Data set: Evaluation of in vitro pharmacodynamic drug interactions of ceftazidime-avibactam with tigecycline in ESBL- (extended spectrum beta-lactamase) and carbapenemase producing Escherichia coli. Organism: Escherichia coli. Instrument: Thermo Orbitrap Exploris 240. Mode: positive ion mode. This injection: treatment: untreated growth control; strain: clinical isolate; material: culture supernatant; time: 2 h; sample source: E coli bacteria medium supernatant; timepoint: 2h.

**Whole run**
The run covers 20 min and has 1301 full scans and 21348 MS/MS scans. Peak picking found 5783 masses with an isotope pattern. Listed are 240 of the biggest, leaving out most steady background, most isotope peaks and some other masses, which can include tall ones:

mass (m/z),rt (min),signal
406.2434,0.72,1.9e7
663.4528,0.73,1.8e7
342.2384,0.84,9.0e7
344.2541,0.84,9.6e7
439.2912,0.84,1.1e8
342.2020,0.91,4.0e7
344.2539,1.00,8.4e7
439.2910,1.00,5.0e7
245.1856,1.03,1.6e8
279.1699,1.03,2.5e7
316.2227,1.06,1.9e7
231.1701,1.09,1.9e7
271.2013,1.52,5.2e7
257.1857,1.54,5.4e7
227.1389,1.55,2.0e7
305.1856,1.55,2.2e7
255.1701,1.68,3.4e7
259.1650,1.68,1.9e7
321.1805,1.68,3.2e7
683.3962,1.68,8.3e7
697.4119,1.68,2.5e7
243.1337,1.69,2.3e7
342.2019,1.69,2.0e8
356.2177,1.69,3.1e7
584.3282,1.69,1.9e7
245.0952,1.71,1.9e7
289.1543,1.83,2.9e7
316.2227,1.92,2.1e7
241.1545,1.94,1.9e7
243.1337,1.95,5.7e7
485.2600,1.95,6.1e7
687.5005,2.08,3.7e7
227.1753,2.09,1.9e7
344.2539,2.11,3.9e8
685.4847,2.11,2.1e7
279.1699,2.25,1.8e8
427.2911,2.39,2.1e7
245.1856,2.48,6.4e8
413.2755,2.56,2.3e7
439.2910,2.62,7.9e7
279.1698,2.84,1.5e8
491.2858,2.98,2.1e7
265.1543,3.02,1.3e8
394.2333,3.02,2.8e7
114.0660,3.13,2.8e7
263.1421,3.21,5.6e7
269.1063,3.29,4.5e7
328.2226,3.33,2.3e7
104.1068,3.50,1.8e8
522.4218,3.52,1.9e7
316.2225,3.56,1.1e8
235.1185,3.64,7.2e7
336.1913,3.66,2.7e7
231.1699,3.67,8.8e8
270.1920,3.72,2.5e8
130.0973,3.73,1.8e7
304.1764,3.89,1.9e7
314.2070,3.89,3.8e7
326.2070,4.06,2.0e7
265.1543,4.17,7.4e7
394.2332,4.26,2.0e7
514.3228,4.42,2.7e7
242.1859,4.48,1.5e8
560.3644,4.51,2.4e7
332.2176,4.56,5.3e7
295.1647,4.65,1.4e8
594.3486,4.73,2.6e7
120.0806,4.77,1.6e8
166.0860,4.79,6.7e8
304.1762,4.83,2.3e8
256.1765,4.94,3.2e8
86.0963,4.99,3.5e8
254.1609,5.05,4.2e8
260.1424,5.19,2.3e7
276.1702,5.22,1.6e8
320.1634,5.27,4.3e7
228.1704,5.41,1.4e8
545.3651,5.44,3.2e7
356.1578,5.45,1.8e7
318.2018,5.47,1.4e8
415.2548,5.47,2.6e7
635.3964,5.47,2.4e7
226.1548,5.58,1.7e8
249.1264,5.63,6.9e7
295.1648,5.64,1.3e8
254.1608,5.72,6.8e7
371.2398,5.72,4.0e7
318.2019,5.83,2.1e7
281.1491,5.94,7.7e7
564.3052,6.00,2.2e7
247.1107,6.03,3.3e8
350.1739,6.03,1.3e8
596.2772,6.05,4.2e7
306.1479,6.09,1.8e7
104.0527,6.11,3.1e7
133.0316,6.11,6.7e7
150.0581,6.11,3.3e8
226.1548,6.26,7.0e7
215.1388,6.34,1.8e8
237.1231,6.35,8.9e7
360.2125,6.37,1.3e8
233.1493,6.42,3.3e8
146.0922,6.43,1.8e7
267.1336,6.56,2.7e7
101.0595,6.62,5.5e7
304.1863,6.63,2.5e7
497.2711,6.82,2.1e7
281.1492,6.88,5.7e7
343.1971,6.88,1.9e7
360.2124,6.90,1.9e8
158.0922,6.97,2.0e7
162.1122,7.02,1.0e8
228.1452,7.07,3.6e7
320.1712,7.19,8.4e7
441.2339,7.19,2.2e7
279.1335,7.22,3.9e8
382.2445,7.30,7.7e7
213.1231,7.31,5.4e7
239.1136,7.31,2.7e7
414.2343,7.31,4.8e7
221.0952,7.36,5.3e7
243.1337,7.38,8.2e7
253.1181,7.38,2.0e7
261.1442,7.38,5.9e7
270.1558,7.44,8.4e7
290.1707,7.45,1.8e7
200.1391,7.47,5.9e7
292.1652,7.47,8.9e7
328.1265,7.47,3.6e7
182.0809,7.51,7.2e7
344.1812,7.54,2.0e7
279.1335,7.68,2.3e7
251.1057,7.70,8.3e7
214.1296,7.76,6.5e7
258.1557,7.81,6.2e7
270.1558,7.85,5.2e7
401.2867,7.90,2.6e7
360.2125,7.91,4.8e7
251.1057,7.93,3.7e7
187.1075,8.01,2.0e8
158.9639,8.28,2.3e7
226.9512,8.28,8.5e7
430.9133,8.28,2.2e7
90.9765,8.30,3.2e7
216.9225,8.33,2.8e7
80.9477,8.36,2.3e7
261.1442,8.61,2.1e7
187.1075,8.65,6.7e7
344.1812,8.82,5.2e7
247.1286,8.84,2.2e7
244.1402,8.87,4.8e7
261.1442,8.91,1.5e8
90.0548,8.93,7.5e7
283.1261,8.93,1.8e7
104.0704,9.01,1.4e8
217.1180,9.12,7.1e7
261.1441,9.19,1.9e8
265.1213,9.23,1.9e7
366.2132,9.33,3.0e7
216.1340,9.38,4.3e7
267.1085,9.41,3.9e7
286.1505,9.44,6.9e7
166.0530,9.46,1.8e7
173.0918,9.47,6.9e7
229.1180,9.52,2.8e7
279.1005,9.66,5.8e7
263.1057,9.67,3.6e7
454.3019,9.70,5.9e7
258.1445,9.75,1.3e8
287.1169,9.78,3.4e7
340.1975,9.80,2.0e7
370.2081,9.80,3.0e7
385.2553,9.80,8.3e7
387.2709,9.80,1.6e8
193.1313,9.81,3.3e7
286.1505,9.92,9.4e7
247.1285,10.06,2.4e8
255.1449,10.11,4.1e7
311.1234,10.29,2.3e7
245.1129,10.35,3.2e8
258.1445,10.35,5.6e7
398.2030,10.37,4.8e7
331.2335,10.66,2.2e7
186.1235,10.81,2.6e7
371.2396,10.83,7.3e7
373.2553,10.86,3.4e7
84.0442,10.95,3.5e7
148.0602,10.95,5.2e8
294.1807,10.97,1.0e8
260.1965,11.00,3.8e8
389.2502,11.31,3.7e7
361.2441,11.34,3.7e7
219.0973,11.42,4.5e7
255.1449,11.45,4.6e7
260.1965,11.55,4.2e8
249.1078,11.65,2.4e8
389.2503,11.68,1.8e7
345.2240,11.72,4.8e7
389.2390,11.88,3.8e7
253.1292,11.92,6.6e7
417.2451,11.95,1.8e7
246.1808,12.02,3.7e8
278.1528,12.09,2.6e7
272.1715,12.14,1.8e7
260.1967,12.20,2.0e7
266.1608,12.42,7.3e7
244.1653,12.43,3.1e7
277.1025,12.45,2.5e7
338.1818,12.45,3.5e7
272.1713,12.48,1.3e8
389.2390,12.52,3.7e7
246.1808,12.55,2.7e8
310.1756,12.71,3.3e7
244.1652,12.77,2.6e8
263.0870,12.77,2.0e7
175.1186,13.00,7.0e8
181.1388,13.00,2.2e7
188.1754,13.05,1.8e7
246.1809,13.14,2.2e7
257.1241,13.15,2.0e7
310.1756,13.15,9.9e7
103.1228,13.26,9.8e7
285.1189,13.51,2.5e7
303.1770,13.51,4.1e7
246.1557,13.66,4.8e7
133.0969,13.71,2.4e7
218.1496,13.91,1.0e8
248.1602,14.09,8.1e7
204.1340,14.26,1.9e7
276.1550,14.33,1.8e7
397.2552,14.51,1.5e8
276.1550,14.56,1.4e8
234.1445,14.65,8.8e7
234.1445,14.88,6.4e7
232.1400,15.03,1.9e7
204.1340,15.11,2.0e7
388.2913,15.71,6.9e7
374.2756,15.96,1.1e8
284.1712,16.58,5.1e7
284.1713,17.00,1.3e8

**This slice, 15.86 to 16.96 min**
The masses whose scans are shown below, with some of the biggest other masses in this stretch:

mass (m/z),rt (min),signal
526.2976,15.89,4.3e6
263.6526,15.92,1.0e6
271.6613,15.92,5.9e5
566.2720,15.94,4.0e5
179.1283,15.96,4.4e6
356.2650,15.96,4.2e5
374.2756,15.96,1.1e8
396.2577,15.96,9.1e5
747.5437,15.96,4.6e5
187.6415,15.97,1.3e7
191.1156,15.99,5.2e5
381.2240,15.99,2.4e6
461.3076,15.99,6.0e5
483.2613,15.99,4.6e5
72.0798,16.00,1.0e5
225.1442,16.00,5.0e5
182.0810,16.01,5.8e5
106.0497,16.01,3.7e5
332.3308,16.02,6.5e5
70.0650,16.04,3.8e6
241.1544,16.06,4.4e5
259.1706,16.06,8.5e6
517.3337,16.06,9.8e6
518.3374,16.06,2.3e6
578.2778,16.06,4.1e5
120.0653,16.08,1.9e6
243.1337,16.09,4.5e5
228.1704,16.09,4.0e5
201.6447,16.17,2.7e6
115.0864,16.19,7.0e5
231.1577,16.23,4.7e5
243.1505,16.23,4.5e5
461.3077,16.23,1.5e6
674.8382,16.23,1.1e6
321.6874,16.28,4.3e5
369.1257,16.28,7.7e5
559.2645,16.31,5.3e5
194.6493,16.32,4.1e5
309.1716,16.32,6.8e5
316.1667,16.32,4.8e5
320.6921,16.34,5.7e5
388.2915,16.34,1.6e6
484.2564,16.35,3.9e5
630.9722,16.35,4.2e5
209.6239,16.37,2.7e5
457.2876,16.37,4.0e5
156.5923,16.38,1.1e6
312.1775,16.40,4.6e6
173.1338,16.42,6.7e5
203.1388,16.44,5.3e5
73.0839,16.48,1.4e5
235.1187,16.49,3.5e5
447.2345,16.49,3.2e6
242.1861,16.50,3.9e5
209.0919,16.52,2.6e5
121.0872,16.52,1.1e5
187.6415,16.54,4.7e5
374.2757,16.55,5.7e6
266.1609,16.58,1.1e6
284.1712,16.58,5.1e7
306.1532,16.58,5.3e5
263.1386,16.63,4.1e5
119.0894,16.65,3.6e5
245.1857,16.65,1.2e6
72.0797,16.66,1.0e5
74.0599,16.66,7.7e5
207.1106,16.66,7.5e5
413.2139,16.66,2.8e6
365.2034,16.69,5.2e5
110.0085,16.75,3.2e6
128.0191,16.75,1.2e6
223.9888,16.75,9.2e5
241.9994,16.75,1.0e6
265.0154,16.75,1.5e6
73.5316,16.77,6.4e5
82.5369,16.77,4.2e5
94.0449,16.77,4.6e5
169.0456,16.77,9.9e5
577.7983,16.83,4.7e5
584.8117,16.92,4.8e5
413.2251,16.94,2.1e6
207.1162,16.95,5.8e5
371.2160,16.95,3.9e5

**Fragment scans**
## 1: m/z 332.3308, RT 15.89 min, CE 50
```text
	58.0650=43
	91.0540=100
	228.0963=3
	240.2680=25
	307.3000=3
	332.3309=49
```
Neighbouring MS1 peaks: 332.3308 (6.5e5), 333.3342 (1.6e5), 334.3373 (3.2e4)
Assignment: Ion formula C23H42N+; adduct and structure open. Estimated probability 1.00. Likely class: Benzene and substituted derivatives.
Annotated peaks: 58.0650 C3H8N+ | 91.0540 C7H7+ | 240.2680 C16H34N+ (C7H8 lost) | 332.3309 precursor

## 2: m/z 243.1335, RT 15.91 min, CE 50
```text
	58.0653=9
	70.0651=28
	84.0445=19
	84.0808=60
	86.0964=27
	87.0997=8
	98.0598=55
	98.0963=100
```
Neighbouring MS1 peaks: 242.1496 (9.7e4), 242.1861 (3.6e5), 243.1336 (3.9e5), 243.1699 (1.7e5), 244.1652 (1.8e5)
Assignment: Ion formula C11H19N2O4+; adduct and structure open. Estimated probability 0.99.
Annotated peaks: 58.0653 C3H8N+ | 70.0651 C4H8N+ | 84.0445 C4H6NO+ | 84.0808 C5H10N+ | 86.0964 C5H12N+ | 98.0598 C5H8NO+ | 98.0963 C6H12N+

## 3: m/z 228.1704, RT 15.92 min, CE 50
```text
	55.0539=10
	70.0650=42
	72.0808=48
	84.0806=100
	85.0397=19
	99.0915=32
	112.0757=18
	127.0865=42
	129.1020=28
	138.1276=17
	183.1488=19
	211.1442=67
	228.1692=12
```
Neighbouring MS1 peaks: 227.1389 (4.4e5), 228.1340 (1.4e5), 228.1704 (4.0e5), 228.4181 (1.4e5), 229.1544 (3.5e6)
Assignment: Ion formula C11H22N3O2+; adduct and structure open. Estimated probability 0.97.
Annotated peaks: 55.0539 C4H7+ | 70.0650 C4H8N+ | 72.0808 C4H10N+ | 84.0806 C5H10N+ | 85.0397 C3H5N2O+ | 99.0915 C5H11N2+ | 112.0757 C6H10NO+ | 127.0865 C6H11N2O+ | 129.1020 C6H13N2O+ (C5H9NO lost) | 138.1276 C9H16N+ (C2H6N2O2 lost) | 183.1488 C10H19N2O+ (CH3NO lost) | 211.1442 C11H19N2O2+ (NH3 lost) | 228.1692 precursor

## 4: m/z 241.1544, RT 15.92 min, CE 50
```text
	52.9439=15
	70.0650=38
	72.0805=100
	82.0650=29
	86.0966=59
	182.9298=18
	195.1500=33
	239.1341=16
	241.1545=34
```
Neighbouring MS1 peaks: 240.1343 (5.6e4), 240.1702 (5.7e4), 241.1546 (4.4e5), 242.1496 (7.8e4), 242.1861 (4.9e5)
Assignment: Ion formula C12H21N2O3+; adduct and structure open. Estimated probability 1.00. Likely class: Carboxylic acids and derivatives.
Annotated peaks: 70.0650 C4H8N+ | 72.0805 C4H10N+ | 82.0650 C5H8N+ | 86.0966 C5H12N+ | 241.1545 precursor

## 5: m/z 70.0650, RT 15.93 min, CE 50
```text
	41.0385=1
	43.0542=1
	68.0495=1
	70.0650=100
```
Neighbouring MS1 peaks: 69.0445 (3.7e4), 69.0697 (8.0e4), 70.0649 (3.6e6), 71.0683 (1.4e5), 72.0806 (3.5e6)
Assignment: Ion formula C4H8N+; adduct and structure open. Estimated probability 0.99.
Annotated peaks: 41.0385 C3H5+ (CH3N lost) | 43.0542 C3H7+ (HCN lost) | 70.0650 precursor

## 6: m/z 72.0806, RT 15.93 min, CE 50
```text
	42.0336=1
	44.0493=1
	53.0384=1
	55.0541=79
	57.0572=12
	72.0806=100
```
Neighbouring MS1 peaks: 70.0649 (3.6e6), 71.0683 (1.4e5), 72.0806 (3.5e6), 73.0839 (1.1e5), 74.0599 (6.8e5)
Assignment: Ion formula C4H10N+; adduct and structure open. Possibly formed in the source. Estimated probability 1.00.
Annotated peaks: 55.0541 C4H7+ (NH3 lost) | 72.0806 precursor

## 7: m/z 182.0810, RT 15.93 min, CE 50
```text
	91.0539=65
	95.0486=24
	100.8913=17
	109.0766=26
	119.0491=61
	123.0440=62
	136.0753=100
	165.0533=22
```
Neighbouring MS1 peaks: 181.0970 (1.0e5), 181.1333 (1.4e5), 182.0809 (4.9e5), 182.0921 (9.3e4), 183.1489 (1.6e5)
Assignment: [M+H]+ of Tyrosine (C9H11NO3); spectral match. NC(Cc1ccc(O)cc1)C(=O)O. (Organic acids and derivatives > Carboxylic acids and derivatives).
Annotated peaks: 91.0539 C7H7+ (C2H5NO3 lost) | 95.0486 C6H7O+ (C3H5NO2 lost) | 119.0491 C8H7O+ (CH5NO2 lost) | 123.0440 C7H7O2+ (C2H5NO lost) | 136.0753 C8H10NO+ (CH2O2 lost)

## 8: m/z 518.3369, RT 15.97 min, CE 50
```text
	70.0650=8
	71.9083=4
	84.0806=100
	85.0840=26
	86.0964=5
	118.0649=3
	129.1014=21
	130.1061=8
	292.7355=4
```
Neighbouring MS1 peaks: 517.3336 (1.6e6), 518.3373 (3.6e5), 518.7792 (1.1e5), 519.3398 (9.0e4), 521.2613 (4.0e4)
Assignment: C23H45N6O7+; most likely C23H44N6O7 as [M+H]+. No structure assigned. Estimated probability 0.93. Likely class: Polypeptides. What was isolated is the M+1 isotope of that ion.

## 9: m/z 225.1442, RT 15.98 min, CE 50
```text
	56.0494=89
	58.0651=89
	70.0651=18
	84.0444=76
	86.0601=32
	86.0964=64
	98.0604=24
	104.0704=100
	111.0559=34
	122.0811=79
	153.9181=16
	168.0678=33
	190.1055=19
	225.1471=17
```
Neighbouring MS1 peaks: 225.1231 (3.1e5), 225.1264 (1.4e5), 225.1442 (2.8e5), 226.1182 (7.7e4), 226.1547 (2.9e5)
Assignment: Candidate ion formulas, none certain: C8H21N2O5+, score 0.83. Under C8H21N2O5+: fragment formulas: 122.0811 C4H12NO3+, 111.0559 C5H7N2O+, 104.0704 C4H10NO2+, 98.0604 C5H8NO+, 86.0964 C5H12N+, 86.0601 C4H8NO+, 84.0444 C4H6NO+, 70.0651 C4H8N+, 58.0651 C3H8N+, 56.0494 C3H6N+. The spectrum may be mixed.

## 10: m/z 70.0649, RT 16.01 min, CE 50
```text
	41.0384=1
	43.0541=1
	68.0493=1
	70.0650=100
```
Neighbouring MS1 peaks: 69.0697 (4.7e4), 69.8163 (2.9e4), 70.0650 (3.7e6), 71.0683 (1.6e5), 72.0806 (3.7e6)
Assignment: Ion formula C4H8N+; adduct and structure open. Estimated probability 0.99.
Annotated peaks: 41.0384 C3H5+ (CH3N lost) | 43.0541 C3H7+ (HCN lost) | 70.0650 precursor

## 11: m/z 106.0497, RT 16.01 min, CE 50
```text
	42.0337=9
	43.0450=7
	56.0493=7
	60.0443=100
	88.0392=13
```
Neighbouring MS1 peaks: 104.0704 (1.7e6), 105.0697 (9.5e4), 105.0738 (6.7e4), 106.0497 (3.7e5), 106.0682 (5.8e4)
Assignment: [M+H]+ of C3H7NO3, probably SERINE, NC(CO)C(=O)O. Estimated probability 0.72. Likely class: Carboxylic acids and derivatives.
Ranked candidates for C3H7NO3 [M+H]+: SERINE, NC(CO)C(=O)O (72%) | something else (28%)
Annotated peaks: 42.0337 C2H4N+ (CH2O2 + H2O lost) | 60.0443 C2H6NO+ (CH2O2 lost) | 88.0392 C3H6NO2+ (H2O lost)

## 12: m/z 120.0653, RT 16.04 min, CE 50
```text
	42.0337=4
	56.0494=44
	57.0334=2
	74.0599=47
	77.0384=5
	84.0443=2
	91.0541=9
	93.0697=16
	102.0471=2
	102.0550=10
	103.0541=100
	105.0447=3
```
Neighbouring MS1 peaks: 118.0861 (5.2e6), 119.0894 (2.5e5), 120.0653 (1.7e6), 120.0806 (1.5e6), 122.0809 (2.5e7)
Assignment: Ion formula C4H10NO3+; adduct and structure open.

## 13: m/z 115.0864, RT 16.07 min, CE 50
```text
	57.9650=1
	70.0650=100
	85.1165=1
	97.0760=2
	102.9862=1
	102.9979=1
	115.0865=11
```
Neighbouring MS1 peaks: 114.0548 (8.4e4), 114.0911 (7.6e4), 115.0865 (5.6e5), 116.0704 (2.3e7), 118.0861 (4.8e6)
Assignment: Ion formula C5H11N2O+; adduct and structure open. Estimated probability 1.00. Likely class: Carboxylic acids and derivatives.
Annotated peaks: 70.0650 C4H8N+ (CH3NO lost) | 115.0865 precursor

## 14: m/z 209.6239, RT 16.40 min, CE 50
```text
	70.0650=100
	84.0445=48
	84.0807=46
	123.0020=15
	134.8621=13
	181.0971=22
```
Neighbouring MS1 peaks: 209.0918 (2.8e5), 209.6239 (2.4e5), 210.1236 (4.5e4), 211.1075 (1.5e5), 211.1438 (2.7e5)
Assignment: Unassigned.

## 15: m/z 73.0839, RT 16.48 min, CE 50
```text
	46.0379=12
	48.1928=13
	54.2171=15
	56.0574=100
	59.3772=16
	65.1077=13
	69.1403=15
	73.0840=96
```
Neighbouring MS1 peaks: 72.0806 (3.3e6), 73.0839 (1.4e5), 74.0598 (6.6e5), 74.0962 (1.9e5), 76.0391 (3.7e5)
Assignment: Ion formula probably C4H10N+. What was isolated is the M+1 isotope of that ion.

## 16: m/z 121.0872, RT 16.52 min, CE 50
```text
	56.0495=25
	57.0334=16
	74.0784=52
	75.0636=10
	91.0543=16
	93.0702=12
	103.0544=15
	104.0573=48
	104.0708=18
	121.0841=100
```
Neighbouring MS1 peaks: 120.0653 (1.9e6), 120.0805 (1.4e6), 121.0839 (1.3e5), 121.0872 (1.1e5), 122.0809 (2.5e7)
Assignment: Fragments with one fitting formula: 93.0702 C7H9+, 91.0543 C7H7+, 56.0495 C3H6N+. Possible markers: 91.0543 (benzyl or tropylium). The spectrum may be mixed.

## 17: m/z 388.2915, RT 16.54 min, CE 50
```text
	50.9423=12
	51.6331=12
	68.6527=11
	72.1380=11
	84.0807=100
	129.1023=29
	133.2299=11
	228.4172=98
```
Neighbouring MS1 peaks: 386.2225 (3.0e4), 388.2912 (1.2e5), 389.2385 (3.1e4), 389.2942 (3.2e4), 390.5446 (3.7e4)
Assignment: Ion formula C18H38N5O4+; adduct and structure open. A better scan would help confirm this. Much of the strong signal is not assigned to this ion.

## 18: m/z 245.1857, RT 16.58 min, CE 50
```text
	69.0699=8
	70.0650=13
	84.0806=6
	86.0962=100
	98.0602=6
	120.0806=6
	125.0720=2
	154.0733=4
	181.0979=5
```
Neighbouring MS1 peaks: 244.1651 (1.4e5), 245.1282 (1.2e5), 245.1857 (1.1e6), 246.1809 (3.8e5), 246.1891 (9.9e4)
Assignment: [M+H]+ of C12H24N2O3; a weak lead is H-Leu-Ile-OH, CCC(C)C(NC(=O)C(N)CC(C)C)C(=O)O or something close to it. Estimated probability 0.57. Likely class: Carboxylic acids and derivatives.
Annotated peaks: 69.0699 C5H9+ | 70.0650 C4H8N+ | 84.0806 C5H10N+ | 86.0962 C5H12N+ | 98.0602 C5H8NO+ | 120.0806 C8H10N+

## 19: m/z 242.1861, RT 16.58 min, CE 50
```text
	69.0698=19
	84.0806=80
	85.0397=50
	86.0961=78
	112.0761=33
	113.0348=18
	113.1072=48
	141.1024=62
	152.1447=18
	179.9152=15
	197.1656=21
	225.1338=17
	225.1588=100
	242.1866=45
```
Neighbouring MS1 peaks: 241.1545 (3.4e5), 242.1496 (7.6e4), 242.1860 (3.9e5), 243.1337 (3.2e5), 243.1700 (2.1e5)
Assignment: C12H24N3O2+; most likely C12H23N3O2 as [M+H]+. No structure assigned. Estimated probability 0.74.
Ranked candidates for C12H23N3O2 [M+H]+: 3-(4-aminobutyl)-6-(2-methylpropyl)piperazine-2,5-dione, CC(C)CC1NC(=O)C(CCCCN)NC1=O (34%) | 3-(4-aminobutyl)-6-[(2S)-butan-2-yl]piperazine-2,5-dione, CCC(C)C1NC(=O)C(CCCCN)NC1=O (in silico) (12%) | something else (54%)
Annotated peaks: 69.0698 C5H9+ | 84.0806 C5H10N+ | 85.0397 C3H5N2O+ | 86.0961 C5H12N+ | 112.0761 C6H10NO+ | 113.0348 C4H5N2O2+ | 113.1072 C6H13N2+ | 141.1024 C7H13N2O+ | 225.1588 C12H21N2O2+ (NH3 lost) | 242.1866 precursor

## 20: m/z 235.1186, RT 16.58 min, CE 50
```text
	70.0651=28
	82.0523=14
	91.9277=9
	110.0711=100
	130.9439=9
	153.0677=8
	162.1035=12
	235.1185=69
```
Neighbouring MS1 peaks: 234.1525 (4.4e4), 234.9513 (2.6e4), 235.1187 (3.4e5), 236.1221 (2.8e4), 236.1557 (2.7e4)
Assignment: [M+H]+ of C11H14N4O2, probably Cyclo(his-pro), O=C1C(Cc2cnc[nH]2)N=C(O)C2CCCN12. Estimated probability 0.84. Likely class: Carboxylic acids and derivatives.
Ranked candidates for C11H14N4O2 [M+H]+: Cyclo(his-pro), O=C1C(Cc2cnc[nH]2)N=C(O)C2CCCN12 (84%) | something else (16%)
Annotated peaks: 70.0651 C4H8N+ pyrrolinium (proline/pyrrolidine immonium) | 110.0711 C5H8N3+ histidine immonium | 235.1185 precursor

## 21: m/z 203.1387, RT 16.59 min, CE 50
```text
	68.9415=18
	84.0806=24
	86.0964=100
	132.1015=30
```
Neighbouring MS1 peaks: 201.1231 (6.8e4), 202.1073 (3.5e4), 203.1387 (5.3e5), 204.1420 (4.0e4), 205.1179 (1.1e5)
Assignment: C9H19N2O3+; most likely C9H18N2O3 as [M+H]+. No structure assigned. Estimated probability 0.79. Likely class: Carboxylic acids and derivatives.
Annotated peaks: 84.0806 C5H10N+ | 86.0964 C5H12N+ | 132.1015 C6H14NO2+ (C3H5NO lost)

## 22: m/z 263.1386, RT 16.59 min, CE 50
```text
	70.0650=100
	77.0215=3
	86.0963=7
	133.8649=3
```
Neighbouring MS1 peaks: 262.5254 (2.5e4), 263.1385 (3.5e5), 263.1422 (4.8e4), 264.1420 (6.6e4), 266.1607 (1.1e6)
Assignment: C14H19N2O3+; most likely C14H18N2O3 as [M+H]+. No structure assigned. Estimated probability 0.80.
Annotated peaks: 70.0650 C4H8N+ | 86.0963 C5H12N+

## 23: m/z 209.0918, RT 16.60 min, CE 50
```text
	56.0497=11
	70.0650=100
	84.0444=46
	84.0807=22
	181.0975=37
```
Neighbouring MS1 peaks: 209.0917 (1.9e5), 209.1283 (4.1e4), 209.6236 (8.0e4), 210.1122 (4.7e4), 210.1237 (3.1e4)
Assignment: Ion formula C10H13N2O3+; adduct and structure open. Estimated probability 0.99. Likely class: Carboxylic acids and derivatives.
Ranked candidates for C10H14N2O4 [M+H-H2O]+: PyroGlu-Pro, O=C1CCC(C(=O)N2CCCC2C(=O)O)N1 (29%) | something else (71%)
Annotated peaks: 56.0497 C3H6N+ | 70.0650 C4H8N+ | 84.0444 C4H6NO+ | 84.0807 C5H10N+ | 181.0975 C9H13N2O2+ (CO lost)

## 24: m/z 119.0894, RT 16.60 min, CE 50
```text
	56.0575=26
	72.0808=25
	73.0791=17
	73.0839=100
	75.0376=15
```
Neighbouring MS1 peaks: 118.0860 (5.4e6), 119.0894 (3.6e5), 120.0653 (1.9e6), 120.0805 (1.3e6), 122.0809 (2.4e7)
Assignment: Precursor loses CH2O2 to 73.0839.

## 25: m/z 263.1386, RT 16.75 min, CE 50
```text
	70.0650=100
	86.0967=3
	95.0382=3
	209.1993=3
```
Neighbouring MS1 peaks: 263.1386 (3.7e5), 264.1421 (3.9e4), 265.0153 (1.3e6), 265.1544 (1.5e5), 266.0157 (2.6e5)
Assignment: C14H19N2O3+; most likely C14H18N2O3 as [M+H]+. No structure assigned. A better scan would help confirm this. Estimated probability 0.91.
Ranked candidates for C14H18N2O3 [M+H]+: Prolylyphenylalanine, O=C(O)C(Cc1ccccc1)NC(=O)C1CCCN1 (29%) | something else (71%)
Annotated peaks: 70.0650 C4H8N+

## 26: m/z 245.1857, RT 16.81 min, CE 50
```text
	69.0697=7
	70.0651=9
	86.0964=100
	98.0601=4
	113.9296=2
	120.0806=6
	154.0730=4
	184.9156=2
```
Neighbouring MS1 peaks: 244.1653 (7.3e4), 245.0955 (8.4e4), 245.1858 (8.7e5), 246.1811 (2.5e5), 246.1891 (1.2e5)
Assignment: [M+H]+ of C12H24N2O3; a weak lead is H-Leu-Ile-OH, CCC(C)C(NC(=O)C(N)CC(C)C)C(=O)O or something close to it. Estimated probability 0.57. Likely class: Carboxylic acids and derivatives.
Annotated peaks: 69.0697 C5H9+ | 70.0651 C4H8N+ | 86.0964 C5H12N+ | 98.0601 C5H8NO+ | 120.0806 C8H10N+

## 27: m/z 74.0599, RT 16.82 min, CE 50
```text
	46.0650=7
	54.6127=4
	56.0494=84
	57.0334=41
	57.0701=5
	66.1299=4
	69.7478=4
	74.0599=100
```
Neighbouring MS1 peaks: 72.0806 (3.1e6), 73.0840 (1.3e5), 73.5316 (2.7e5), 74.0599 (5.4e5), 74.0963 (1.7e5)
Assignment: C3H8NO+; most likely C3H7NO as [M+H]+. No structure assigned. Estimated probability 0.89.
Ranked candidates for C3H7NO [M+H]+: Aminoacetone, CC(=O)CN (39%) | Propanamide, CCC(N)=O (9%) | 2-aminoprop-2-en-1-ol, C=C(N)CO (3%) | something else (49%)
Annotated peaks: 46.0650 C2H8N+ (CO lost) | 56.0494 C3H6N+ (H2O lost) | 57.0334 C3H5O+ (NH3 lost) | 74.0599 precursor

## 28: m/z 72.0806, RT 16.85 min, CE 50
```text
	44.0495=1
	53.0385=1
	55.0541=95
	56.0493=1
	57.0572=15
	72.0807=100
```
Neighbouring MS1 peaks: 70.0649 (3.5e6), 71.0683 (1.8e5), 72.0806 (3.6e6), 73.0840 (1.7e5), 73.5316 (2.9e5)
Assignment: Ion formula C4H10N+; adduct and structure open. Possibly formed in the source. Estimated probability 1.00.
Annotated peaks: 55.0541 C4H7+ (NH3 lost) | 72.0807 precursor

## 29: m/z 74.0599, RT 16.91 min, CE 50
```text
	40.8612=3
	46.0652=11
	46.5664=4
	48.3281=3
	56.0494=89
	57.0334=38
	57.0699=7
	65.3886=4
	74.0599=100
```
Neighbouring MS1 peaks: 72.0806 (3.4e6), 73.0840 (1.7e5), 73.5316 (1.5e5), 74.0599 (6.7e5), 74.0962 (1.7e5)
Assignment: C3H8NO+; most likely C3H7NO as [M+H]+. No structure assigned. Estimated probability 0.89.
Ranked candidates for C3H7NO [M+H]+: Aminoacetone, CC(=O)CN (39%) | Propanamide, CCC(N)=O (9%) | 2-aminoprop-2-en-1-ol, C=C(N)CO (3%) | something else (49%)
Annotated peaks: 46.0652 C2H8N+ (CO lost) | 56.0494 C3H6N+ (H2O lost) | 57.0334 C3H5O+ (NH3 lost) | 74.0599 precursor

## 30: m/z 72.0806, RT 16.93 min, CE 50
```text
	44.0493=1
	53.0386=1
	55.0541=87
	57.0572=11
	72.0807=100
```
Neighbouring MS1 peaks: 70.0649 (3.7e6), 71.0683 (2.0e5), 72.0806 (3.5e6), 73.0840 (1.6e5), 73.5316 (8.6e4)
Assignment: Ion formula C4H10N+; adduct and structure open. Possibly formed in the source. Estimated probability 1.00.
Annotated peaks: 55.0541 C4H7+ (NH3 lost) | 72.0807 precursor

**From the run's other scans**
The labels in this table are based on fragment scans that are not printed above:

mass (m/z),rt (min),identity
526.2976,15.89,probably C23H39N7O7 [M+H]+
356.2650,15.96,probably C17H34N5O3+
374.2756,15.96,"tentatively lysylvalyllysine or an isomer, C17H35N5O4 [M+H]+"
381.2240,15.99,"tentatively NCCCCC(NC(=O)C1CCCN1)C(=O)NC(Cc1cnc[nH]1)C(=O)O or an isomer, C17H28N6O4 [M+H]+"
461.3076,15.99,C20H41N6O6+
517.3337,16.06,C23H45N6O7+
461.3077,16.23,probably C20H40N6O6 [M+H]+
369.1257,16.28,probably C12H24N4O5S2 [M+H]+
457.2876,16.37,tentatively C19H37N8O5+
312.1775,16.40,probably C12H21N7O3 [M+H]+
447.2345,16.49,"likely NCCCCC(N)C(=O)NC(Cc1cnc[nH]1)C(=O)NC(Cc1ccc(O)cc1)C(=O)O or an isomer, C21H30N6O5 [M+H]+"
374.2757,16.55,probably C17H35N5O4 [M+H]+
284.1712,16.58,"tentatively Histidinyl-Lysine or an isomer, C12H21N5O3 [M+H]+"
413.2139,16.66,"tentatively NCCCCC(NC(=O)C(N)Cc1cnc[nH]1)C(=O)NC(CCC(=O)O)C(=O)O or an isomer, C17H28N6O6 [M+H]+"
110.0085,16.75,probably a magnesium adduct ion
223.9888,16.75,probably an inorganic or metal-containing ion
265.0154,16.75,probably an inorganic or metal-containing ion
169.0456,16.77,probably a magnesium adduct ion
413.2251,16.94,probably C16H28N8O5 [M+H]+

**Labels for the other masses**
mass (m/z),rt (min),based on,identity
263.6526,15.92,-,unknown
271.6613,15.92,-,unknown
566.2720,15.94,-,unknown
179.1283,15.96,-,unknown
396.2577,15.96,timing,probably [M+Na]+ of the molecule that gives 374.2756 (tentatively lysylvalyllysine or an isomer)
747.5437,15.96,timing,probably [2M+H]+ of the molecule that gives 374.2756 (tentatively lysylvalyllysine or an isomer)
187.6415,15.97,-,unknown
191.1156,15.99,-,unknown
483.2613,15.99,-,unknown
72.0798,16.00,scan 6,C4H10N+
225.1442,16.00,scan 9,unknown
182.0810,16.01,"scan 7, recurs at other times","putatively Tyrosine, C9H11NO3 [M+H]+ (perhaps background, or a peak's tail)"
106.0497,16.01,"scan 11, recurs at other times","likely SERINE, C3H7NO3 [M+H]+ (perhaps background, or a peak's tail)"
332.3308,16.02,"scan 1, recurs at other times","C23H42N+ (perhaps background, or a peak's tail)"
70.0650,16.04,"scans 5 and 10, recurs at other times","C4H8N+ (perhaps background, or a peak's tail)"
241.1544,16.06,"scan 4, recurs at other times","C12H21N2O3+ (perhaps background, or a peak's tail)"
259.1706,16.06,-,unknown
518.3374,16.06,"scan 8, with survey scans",probably an isotope peak of 517.3337
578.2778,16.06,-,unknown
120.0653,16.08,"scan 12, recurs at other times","probably C4H10NO3+ (perhaps background, or a peak's tail)"
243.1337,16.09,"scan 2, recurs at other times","C11H19N2O4+ (perhaps background, or a peak's tail)"
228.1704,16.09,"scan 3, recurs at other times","C11H22N3O2+ (perhaps background, or a peak's tail)"
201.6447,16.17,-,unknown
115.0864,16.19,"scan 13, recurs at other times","C5H11N2O+ (perhaps background, or a peak's tail)"
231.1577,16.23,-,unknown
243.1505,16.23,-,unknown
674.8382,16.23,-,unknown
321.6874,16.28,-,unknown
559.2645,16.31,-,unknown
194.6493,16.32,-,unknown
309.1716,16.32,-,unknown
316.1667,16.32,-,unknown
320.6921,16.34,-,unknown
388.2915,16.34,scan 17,probably C18H38N5O4+ (the spectrum may be mixed)
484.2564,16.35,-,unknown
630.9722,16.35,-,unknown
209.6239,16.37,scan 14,unknown
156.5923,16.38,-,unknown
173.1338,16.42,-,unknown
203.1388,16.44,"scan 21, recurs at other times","probably C9H18N2O3 [M+H]+ (perhaps background, or a peak's tail)"
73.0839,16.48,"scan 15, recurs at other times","perhaps an isotope peak of C4H10N+ (perhaps background, or a peak's tail)"
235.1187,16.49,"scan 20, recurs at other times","likely Cyclo(his-pro), C11H14N4O2 [M+H]+ (perhaps background, or a peak's tail)"
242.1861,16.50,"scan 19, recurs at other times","probably C12H23N3O2 [M+H]+ (perhaps background, or a peak's tail)"
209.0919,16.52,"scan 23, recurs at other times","C10H13N2O3+ (perhaps background, or a peak's tail)"
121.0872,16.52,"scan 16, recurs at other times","unknown (perhaps background, or a peak's tail)"
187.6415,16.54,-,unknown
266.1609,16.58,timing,probably [M+H-H2O]+ of the molecule that gives 284.1712 (tentatively Histidinyl-Lysine or an isomer)
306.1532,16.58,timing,probably [M+Na]+ of the molecule that gives 284.1712 (tentatively Histidinyl-Lysine or an isomer)
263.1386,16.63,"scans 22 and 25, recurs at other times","probably C14H18N2O3 [M+H]+ (perhaps background, or a peak's tail)"
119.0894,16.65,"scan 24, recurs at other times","unknown (perhaps background, or a peak's tail)"
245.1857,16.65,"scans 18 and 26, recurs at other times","tentatively H-Leu-Ile-OH or an isomer, C12H24N2O3 [M+H]+ (perhaps background, or a peak's tail)"
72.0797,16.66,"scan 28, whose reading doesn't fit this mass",unknown
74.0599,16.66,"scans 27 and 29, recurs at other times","probably C3H7NO [M+H]+ (perhaps background, or a peak's tail)"
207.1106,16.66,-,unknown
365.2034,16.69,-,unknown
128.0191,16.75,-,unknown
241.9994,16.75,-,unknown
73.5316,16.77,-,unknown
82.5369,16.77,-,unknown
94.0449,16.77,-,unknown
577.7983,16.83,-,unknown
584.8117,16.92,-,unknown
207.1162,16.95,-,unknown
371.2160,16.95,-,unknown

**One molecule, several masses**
- At 15.96 min, 3 masses probably come from one molecule, tentatively lysylvalyllysine or an isomer (C17H35N5O4): 374.2756 [M+H]+, 396.2577 [M+Na]+ and 747.5437 [2M+H]+.
- At 16.58 min, 3 masses probably come from one molecule, tentatively Histidinyl-Lysine or an isomer (C12H21N5O3): 284.1712 [M+H]+, 306.1532 [M+Na]+ and 266.1609 [M+H-H2O]+.